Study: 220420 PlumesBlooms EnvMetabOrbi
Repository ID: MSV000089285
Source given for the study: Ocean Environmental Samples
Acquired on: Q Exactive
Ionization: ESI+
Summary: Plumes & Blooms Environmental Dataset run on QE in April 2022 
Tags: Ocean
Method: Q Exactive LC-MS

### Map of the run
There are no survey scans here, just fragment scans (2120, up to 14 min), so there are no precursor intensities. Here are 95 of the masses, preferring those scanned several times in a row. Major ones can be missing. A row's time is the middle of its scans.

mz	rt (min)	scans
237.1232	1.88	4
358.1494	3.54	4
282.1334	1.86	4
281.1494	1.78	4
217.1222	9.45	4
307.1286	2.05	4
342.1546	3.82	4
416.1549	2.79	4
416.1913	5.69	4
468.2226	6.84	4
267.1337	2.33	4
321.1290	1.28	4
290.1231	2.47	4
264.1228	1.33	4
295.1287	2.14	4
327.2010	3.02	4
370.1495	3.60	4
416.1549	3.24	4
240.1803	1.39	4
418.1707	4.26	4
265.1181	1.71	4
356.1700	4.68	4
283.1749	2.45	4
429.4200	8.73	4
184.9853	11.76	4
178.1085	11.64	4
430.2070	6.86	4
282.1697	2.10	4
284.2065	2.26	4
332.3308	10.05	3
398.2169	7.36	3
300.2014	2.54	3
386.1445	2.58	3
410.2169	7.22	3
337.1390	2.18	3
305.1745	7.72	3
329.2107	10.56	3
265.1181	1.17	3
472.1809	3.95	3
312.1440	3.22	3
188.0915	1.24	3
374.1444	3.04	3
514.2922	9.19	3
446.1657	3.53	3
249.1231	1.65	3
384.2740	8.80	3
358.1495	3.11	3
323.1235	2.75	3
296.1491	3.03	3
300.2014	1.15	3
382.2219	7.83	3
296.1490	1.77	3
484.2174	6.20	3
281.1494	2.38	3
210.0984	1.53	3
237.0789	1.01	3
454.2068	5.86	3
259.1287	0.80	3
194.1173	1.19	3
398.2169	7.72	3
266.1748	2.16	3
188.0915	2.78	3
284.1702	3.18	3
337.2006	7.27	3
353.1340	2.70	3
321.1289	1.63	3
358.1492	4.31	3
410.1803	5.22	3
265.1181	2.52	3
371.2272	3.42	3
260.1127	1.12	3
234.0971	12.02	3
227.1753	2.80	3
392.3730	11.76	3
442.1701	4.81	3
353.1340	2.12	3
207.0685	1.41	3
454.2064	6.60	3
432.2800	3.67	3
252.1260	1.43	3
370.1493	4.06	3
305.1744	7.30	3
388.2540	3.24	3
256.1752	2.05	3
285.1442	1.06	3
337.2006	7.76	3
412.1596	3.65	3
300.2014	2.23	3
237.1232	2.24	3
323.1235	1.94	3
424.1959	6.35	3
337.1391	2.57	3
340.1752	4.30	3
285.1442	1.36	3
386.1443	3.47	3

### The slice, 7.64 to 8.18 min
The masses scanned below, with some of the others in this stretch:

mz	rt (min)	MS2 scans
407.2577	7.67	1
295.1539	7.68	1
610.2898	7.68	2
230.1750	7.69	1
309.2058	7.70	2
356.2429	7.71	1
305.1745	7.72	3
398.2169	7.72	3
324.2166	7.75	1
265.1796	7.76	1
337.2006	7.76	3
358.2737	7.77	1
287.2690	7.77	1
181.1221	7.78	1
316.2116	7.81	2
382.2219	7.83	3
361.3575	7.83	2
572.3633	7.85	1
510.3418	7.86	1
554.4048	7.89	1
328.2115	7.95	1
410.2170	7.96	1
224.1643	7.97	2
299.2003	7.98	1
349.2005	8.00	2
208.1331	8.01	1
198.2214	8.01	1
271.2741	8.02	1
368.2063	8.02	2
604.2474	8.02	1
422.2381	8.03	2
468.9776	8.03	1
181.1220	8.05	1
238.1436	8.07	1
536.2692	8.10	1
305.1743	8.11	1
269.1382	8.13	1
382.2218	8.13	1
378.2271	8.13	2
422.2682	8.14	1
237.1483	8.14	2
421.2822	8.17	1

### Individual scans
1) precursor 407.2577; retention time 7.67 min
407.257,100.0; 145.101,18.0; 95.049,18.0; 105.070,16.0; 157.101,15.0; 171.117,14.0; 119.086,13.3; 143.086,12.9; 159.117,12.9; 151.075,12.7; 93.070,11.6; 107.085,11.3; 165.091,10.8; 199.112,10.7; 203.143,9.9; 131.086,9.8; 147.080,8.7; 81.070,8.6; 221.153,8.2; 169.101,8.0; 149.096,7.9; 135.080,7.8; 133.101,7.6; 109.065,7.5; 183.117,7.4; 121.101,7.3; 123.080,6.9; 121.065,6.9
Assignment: Best ion formula, uncertain: C27H35O3+.
Peaks:
  407.257 precursor
  221.153 C14H21O2+
  203.143 C14H19O+
  199.112 C14H15O+
  183.117 C14H15+
  171.117 C13H15+
  169.101 C13H13+
  165.091 C10H13O2+
  159.117 C12H15+
  157.101 C12H13+
  151.075 C9H11O2+
  149.096 C10H13O+
  147.080 C10H11O+
  145.101 C11H13+
  143.086 C11H11+
  135.080 C9H11O+
  133.101 C10H13+
  131.086 C10H11+
  123.080 C8H11O+
  121.101 C9H13+
  121.065 C8H9O+
  119.086 C9H11+
  109.065 C7H9O+
  107.085 C8H11+
  105.070 C8H9+
  95.049 C6H7O+
  93.070 C7H9+
  81.070 C6H9+

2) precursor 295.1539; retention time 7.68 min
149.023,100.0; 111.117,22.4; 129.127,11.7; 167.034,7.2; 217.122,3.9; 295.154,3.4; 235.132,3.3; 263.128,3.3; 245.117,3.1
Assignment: Likely Mono(2-ethyl-5-hydroxyhexyl)phthalate, CCC(CCC(C)O)COC(=O)c1ccccc1C(=O)O or a close isomer (C16H22O5, [M+H]+). Class: Benzene and substituted derivatives.
Peaks:
  295.154 precursor
  167.034 C8H7O4+
  149.023 C8H5O3+
  129.127 C8H17O+
  111.117 C8H15+
Structure candidates for C16H22O5 [M+H]+, most likely first:
  Mono(2-ethyl-5-hydroxyhexyl)phthalate, CCC(CCC(C)O)COC(=O)c1ccccc1C(=O)O: 0.42
  none of these: 0.58

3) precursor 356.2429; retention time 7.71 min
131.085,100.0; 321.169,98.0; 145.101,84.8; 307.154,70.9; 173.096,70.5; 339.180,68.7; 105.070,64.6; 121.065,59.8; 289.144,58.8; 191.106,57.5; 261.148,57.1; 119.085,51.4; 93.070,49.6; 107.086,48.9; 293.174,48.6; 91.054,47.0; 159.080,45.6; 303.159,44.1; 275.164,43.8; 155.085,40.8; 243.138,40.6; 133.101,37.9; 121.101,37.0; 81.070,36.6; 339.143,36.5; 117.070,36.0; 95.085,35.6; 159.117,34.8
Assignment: Best ion formula, uncertain: C19H34NO5+.
Peaks:
  293.174 C17H25O4+
  275.164 C17H23O3+
  261.148 C16H21O3+
  243.138 C16H19O2+
  191.106 C12H15O2+
  173.096 C12H13O+
  159.117 C12H15+
  159.080 C11H11O+
  155.085 C12H11+
  145.101 C11H13+
  133.101 C10H13+
  131.085 C10H11+
  121.101 C9H13+
  121.065 C8H9O+
  119.085 C9H11+
  117.070 C9H9+
  107.086 C8H11+
  105.070 C8H9+
  95.085 C7H11+
  93.070 C7H9+
  91.054 C7H7+
  81.070 C6H9+
Structure candidates for C19H30O5 [M+NH4]+, most likely first:
  Shiromodiol diacetate, CC(=O)OC1CC(C)=CCCC2(C)OC2C(OC(C)=O)C1C(C)C: 0.15
  none of these: 0.85

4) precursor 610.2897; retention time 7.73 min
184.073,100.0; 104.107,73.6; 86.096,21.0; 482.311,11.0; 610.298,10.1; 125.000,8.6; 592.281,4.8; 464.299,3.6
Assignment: Ion C27H50NO10P2+; neutral C27H49NO10P2, RDBE 5; structure open.
Peaks:
  610.298 precursor
  592.281 C27H48NO9P2+
  482.311 C26H44NO7+
  184.073 C5H15NO4P+
  125.000 C2H6O4P+
  104.107 C5H14NO+
  86.096 C5H12N+

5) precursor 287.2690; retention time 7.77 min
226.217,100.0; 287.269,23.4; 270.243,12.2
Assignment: C16H35N2O2+; most likely C16H34N2O2 as [M+H]+. No structure assigned.
Peaks:
  287.269 precursor
  270.243 C16H32NO2+
  226.217 C14H28NO+
Structure candidates for C16H34N2O2 [M+H]+, most likely first:
  N-[2-(2-hydroxyethylamino)ethyl]dodecanamide, CCCCCCCCCCCC(=O)NCCNCCO: 0.46
  none of these: 0.54

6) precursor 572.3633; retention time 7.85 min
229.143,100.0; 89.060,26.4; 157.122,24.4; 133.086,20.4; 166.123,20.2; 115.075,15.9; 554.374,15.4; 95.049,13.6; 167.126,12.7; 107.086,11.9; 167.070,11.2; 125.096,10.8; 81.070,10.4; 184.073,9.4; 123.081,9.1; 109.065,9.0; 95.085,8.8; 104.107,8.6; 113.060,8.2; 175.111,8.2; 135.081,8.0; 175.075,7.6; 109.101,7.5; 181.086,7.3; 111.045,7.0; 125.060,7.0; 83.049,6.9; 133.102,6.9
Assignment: Ranked ion formulas (unconfirmed): C26H54NO12+, score 0.83. If C26H54NO12+: assigned product ions: 229.143 C12H21O4+, 181.086 C10H13O3+, 175.111 C12H15O+, 175.075 C11H11O2+, 167.070 C9H11O3+, 166.123 C10H16NO+, 157.122 C9H17O2+, 135.081 C9H11O+, 133.102 C10H13+, 133.086 C6H13O3+, 125.096 C8H13O+, 125.060 C7H9O2+, 123.081 C8H11O+, 115.075 C6H11O2+, 113.060 C6H9O2+, 111.045 C6H7O2+, 109.101 C8H13+, 109.065 C7H9O+, 107.086 C8H11+, 95.085 C7H11+, 95.049 C6H7O+, 89.060 C4H9O2+, 83.049 C5H7O+, 81.070 C6H9+.

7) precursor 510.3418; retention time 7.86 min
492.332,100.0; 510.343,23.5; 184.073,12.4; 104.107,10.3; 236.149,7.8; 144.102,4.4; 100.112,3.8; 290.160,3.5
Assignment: C28H48NO7+; most likely C28H47NO7 as [M+H]+. No structure assigned.
Peaks:
  510.343 precursor
  492.332 C28H46NO6+
  236.149 C10H22NO5+
  144.102 C7H14NO2+
  104.107 C5H14NO+

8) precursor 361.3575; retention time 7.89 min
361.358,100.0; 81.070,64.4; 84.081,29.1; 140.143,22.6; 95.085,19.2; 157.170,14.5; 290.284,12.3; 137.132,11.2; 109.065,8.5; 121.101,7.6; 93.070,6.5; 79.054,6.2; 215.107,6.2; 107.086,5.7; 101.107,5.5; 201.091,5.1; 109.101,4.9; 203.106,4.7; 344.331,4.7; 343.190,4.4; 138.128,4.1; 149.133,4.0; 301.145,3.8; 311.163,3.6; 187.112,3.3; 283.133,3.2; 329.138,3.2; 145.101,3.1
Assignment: C24H45N2+; most likely C24H44N2 as [M+H]+. No structure assigned.
Peaks:
  361.358 precursor
  344.331 C24H42N+
  290.284 C20H36N+
  157.170 C9H21N2+
  149.133 C11H17+
  145.101 C11H13+
  140.143 C9H18N+
  138.128 C9H16N+
  137.132 C10H17+
  121.101 C9H13+
  109.101 C8H13+
  107.086 C8H11+
  101.107 C5H13N2+
  95.085 C7H11+
  93.070 C7H9+
  84.081 C5H10N+
  81.070 C6H9+
  79.054 C6H7+
Structure candidates for C24H44N2 [M+H]+, most likely first:
  CC(C)=CCCC(C)=CCCC(C)=CCN(CC=C(C)C)CCCCN (in silico): 0.21
  none of these: 0.79

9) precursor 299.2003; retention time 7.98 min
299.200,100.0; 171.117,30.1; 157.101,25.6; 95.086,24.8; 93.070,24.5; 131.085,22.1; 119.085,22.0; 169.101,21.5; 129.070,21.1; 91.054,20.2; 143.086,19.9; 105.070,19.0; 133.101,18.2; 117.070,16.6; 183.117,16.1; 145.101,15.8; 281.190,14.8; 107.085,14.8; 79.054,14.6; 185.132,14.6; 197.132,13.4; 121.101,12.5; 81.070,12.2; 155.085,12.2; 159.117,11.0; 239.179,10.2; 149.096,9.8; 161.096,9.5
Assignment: Ion formula C20H27O2+; adduct and structure open.
Peaks:
  299.200 precursor
  281.190 C20H25O+
  239.179 C18H23+
  197.132 C15H17+
  185.132 C14H17+
  183.117 C14H15+
  171.117 C13H15+
  169.101 C13H13+
  161.096 C11H13O+
  159.117 C12H15+
  157.101 C12H13+
  155.085 C12H11+
  149.096 C10H13O+
  145.101 C11H13+
  143.086 C11H11+
  133.101 C10H13+
  131.085 C10H11+
  129.070 C10H9+
  121.101 C9H13+
  119.085 C9H11+
  117.070 C9H9+
  107.085 C8H11+
  105.070 C8H9+
  95.086 C7H11+
  93.070 C7H9+
  91.054 C7H7+
  81.070 C6H9+
  79.054 C6H7+

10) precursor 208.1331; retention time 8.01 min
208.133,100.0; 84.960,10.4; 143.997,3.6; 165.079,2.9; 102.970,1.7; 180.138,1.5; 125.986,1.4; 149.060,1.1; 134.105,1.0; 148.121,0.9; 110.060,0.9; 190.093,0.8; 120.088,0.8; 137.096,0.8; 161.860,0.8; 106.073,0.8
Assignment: Best ion formula, uncertain: C12H18NO2+. This spectrum alone may not be enough to confirm it.

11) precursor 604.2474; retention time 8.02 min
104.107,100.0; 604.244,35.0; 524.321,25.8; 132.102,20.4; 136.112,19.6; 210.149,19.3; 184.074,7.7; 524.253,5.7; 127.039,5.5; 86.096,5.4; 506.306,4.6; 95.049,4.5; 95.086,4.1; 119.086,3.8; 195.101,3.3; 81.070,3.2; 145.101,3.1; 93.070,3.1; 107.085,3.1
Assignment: Small ions: 136.112 C9H14N+, 132.102 C6H14NO2+, 127.039 C6H7O3+, 104.107 C5H14NO+, 86.096 C5H12N+. Commonly read as 104.107 (choline), though other structures fit.

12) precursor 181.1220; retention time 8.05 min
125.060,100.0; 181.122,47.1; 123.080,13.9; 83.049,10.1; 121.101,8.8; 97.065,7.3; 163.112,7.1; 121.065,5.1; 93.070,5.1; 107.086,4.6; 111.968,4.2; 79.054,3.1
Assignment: Ion formula C11H17O2+; adduct and structure open.
Peaks:
  181.122 precursor
  163.112 C11H15O+
  125.060 C7H9O2+
  123.080 C8H11O+
  121.101 C9H13+
  121.065 C8H9O+
  107.086 C8H11+
  97.065 C6H9O+
  93.070 C7H9+
  83.049 C5H7O+

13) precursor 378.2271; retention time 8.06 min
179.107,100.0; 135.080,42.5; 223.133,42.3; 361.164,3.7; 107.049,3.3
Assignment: Ion formula C21H32NO5+; adduct and structure open. Class: Benzene and substituted derivatives.
Peaks:
  223.133 C13H19O3+
  179.107 C11H15O2+
  135.080 C9H11O+

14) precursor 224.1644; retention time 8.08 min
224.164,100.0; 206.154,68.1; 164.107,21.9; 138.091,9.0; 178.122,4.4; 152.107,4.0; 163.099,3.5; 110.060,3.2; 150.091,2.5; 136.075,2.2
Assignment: C13H22NO2+; most likely C13H21NO2 as [M+H]+. No structure assigned.
Peaks:
  224.164 precursor
  206.154 C13H20NO+
  178.122 C11H16NO+
  164.107 C10H14NO+
  152.107 C9H14NO+
  138.091 C8H12NO+
  110.060 C6H8NO+

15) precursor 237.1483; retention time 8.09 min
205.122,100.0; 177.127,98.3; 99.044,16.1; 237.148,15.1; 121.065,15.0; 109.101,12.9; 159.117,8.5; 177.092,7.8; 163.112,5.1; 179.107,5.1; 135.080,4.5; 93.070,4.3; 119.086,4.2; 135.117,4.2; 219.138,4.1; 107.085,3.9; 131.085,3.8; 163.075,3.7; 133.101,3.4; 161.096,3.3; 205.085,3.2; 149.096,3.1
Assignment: C14H21O3+; most likely C14H20O3 as [M+H]+. No structure assigned.
Peaks:
  237.148 precursor
  219.138 C14H19O2+
  205.122 C13H17O2+
  179.107 C11H15O2+
  177.127 C12H17O+
  163.112 C11H15O+
  159.117 C12H15+
  135.117 C10H15+
  135.080 C9H11O+
  121.065 C8H9O+
  119.086 C9H11+
  109.101 C8H13+
  99.044 C5H7O2+
  93.070 C7H9+

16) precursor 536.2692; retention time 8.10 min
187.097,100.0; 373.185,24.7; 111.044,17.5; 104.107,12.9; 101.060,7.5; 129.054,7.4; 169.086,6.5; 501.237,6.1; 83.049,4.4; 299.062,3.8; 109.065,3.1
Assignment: C24H42NO12+; most likely C24H38O12 as [M+NH4]+. No structure assigned. Class: Carboxylic acids and derivatives.
Peaks:
  373.185 C18H29O8+
  187.097 C9H15O4+
  169.086 C9H13O3+
  129.054 C6H9O3+
  111.044 C6H7O2+
  101.060 C5H9O2+
  83.049 C5H7O+

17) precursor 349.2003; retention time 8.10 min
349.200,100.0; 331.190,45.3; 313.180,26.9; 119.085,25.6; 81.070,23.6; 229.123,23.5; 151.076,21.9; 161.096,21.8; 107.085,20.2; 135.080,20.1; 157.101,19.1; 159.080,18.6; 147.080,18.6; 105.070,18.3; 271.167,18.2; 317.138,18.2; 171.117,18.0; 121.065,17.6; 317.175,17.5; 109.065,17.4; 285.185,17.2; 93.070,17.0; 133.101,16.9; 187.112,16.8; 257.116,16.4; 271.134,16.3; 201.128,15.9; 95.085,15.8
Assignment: Ion formula C20H29O5+; adduct and structure open.
Peaks:
  349.200 precursor
  331.190 C20H27O4+
  317.175 C19H25O4+
  313.180 C20H25O3+
  285.185 C19H25O2+
  271.134 C17H19O3+
  229.123 C15H17O2+
  201.128 C14H17O+
  187.112 C13H15O+
  171.117 C13H15+
  161.096 C11H13O+
  159.080 C11H11O+
  157.101 C12H13+
  151.076 C9H11O2+
  147.080 C10H11O+
  135.080 C9H11O+
  133.101 C10H13+
  121.065 C8H9O+
  119.085 C9H11+
  109.065 C7H9O+
  107.085 C8H11+
  105.070 C8H9+
  95.085 C7H11+
  93.070 C7H9+
  81.070 C6H9+

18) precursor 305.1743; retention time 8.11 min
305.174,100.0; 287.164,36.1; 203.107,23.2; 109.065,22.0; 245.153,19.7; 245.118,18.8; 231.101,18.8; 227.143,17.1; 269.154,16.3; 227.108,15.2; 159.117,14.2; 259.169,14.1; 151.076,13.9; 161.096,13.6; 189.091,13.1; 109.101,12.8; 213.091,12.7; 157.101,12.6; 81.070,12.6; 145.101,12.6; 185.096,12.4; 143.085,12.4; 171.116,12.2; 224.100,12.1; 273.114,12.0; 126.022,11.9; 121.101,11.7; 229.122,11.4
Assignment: Ion formula C18H25O4+; adduct and structure open.
Peaks:
  305.174 precursor
  287.164 C18H23O3+
  269.154 C18H21O2+
  259.169 C17H23O2+
  245.153 C16H21O2+
  245.118 C15H17O3+
  231.101 C14H15O3+
  229.122 C15H17O2+
  227.143 C16H19O+
  203.107 C13H15O2+
  189.091 C12H13O2+
  185.096 C13H13O+
  171.116 C13H15+
  161.096 C11H13O+
  159.117 C12H15+
  157.101 C12H13+
  151.076 C9H11O2+
  145.101 C11H13+
  143.085 C11H11+
  121.101 C9H13+
  109.101 C8H13+
  109.065 C7H9O+
  81.070 C6H9+

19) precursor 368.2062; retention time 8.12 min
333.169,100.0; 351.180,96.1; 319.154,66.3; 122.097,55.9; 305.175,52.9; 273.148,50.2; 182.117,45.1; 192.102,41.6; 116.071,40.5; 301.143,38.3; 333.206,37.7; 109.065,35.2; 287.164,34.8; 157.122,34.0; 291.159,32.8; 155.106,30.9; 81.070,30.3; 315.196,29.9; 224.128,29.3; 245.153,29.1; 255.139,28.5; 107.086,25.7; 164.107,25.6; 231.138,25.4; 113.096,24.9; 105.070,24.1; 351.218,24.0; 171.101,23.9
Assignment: Ion formula C19H30NO6+; adduct and structure open.
Peaks:
  351.180 C19H27O6+
  333.169 C19H25O5+
  319.154 C18H23O5+
  305.175 C18H25O4+
  301.143 C18H21O4+
  291.159 C17H23O4+
  287.164 C18H23O3+
  273.148 C17H21O3+
  255.139 C17H19O2+
  245.153 C16H21O2+
  231.138 C15H19O2+
  224.128 C12H18NO3+
  192.102 C11H14NO2+
  182.117 C10H16NO2+
  171.101 C9H15O3+
  164.107 C10H14NO+
  157.122 C9H17O2+
  155.106 C9H15O2+
  113.096 C7H13O+
  109.065 C7H9O+
  107.086 C8H11+
  105.070 C8H9+
  81.070 C6H9+

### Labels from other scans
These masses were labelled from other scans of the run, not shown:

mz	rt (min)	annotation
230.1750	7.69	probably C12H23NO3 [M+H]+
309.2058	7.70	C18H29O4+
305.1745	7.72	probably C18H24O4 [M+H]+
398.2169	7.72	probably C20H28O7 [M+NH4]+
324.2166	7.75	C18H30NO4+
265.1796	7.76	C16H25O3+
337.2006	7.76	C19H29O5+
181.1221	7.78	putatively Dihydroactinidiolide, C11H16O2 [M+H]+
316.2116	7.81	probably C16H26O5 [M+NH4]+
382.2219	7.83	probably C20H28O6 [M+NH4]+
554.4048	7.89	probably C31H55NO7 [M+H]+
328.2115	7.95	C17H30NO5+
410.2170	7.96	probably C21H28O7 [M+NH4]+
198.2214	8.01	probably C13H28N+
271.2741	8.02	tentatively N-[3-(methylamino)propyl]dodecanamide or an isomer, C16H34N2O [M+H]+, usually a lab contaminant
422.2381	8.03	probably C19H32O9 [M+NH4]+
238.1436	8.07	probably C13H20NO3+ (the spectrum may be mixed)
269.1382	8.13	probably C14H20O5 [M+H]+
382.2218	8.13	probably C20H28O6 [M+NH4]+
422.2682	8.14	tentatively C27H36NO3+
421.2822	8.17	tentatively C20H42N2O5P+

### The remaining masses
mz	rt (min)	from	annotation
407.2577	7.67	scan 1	tentatively C27H35O3+
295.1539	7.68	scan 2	likely Mono(2-ethyl-5-hydroxyhexyl)phthalate or an isomer, C16H22O5 [M+H]+, usually a lab contaminant
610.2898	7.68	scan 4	C27H50NO10P2+
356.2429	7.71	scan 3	tentatively C19H34NO5+
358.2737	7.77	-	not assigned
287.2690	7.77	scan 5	probably C16H34N2O2 [M+H]+
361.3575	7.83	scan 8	probably C24H44N2 [M+H]+
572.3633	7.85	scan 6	not assigned
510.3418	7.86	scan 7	probably C28H47NO7 [M+H]+
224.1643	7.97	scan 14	probably C13H21NO2 [M+H]+
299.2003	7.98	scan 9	C20H27O2+
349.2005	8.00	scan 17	C20H29O5+
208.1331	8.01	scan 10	tentatively C12H18NO2+
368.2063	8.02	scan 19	C19H30NO6+
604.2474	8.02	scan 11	not assigned
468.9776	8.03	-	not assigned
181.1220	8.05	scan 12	C11H17O2+
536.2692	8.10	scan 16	probably C24H38O12 [M+NH4]+
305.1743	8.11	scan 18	C18H25O4+
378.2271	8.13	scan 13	C21H32NO5+
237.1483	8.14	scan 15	probably C14H20O3 [M+H]+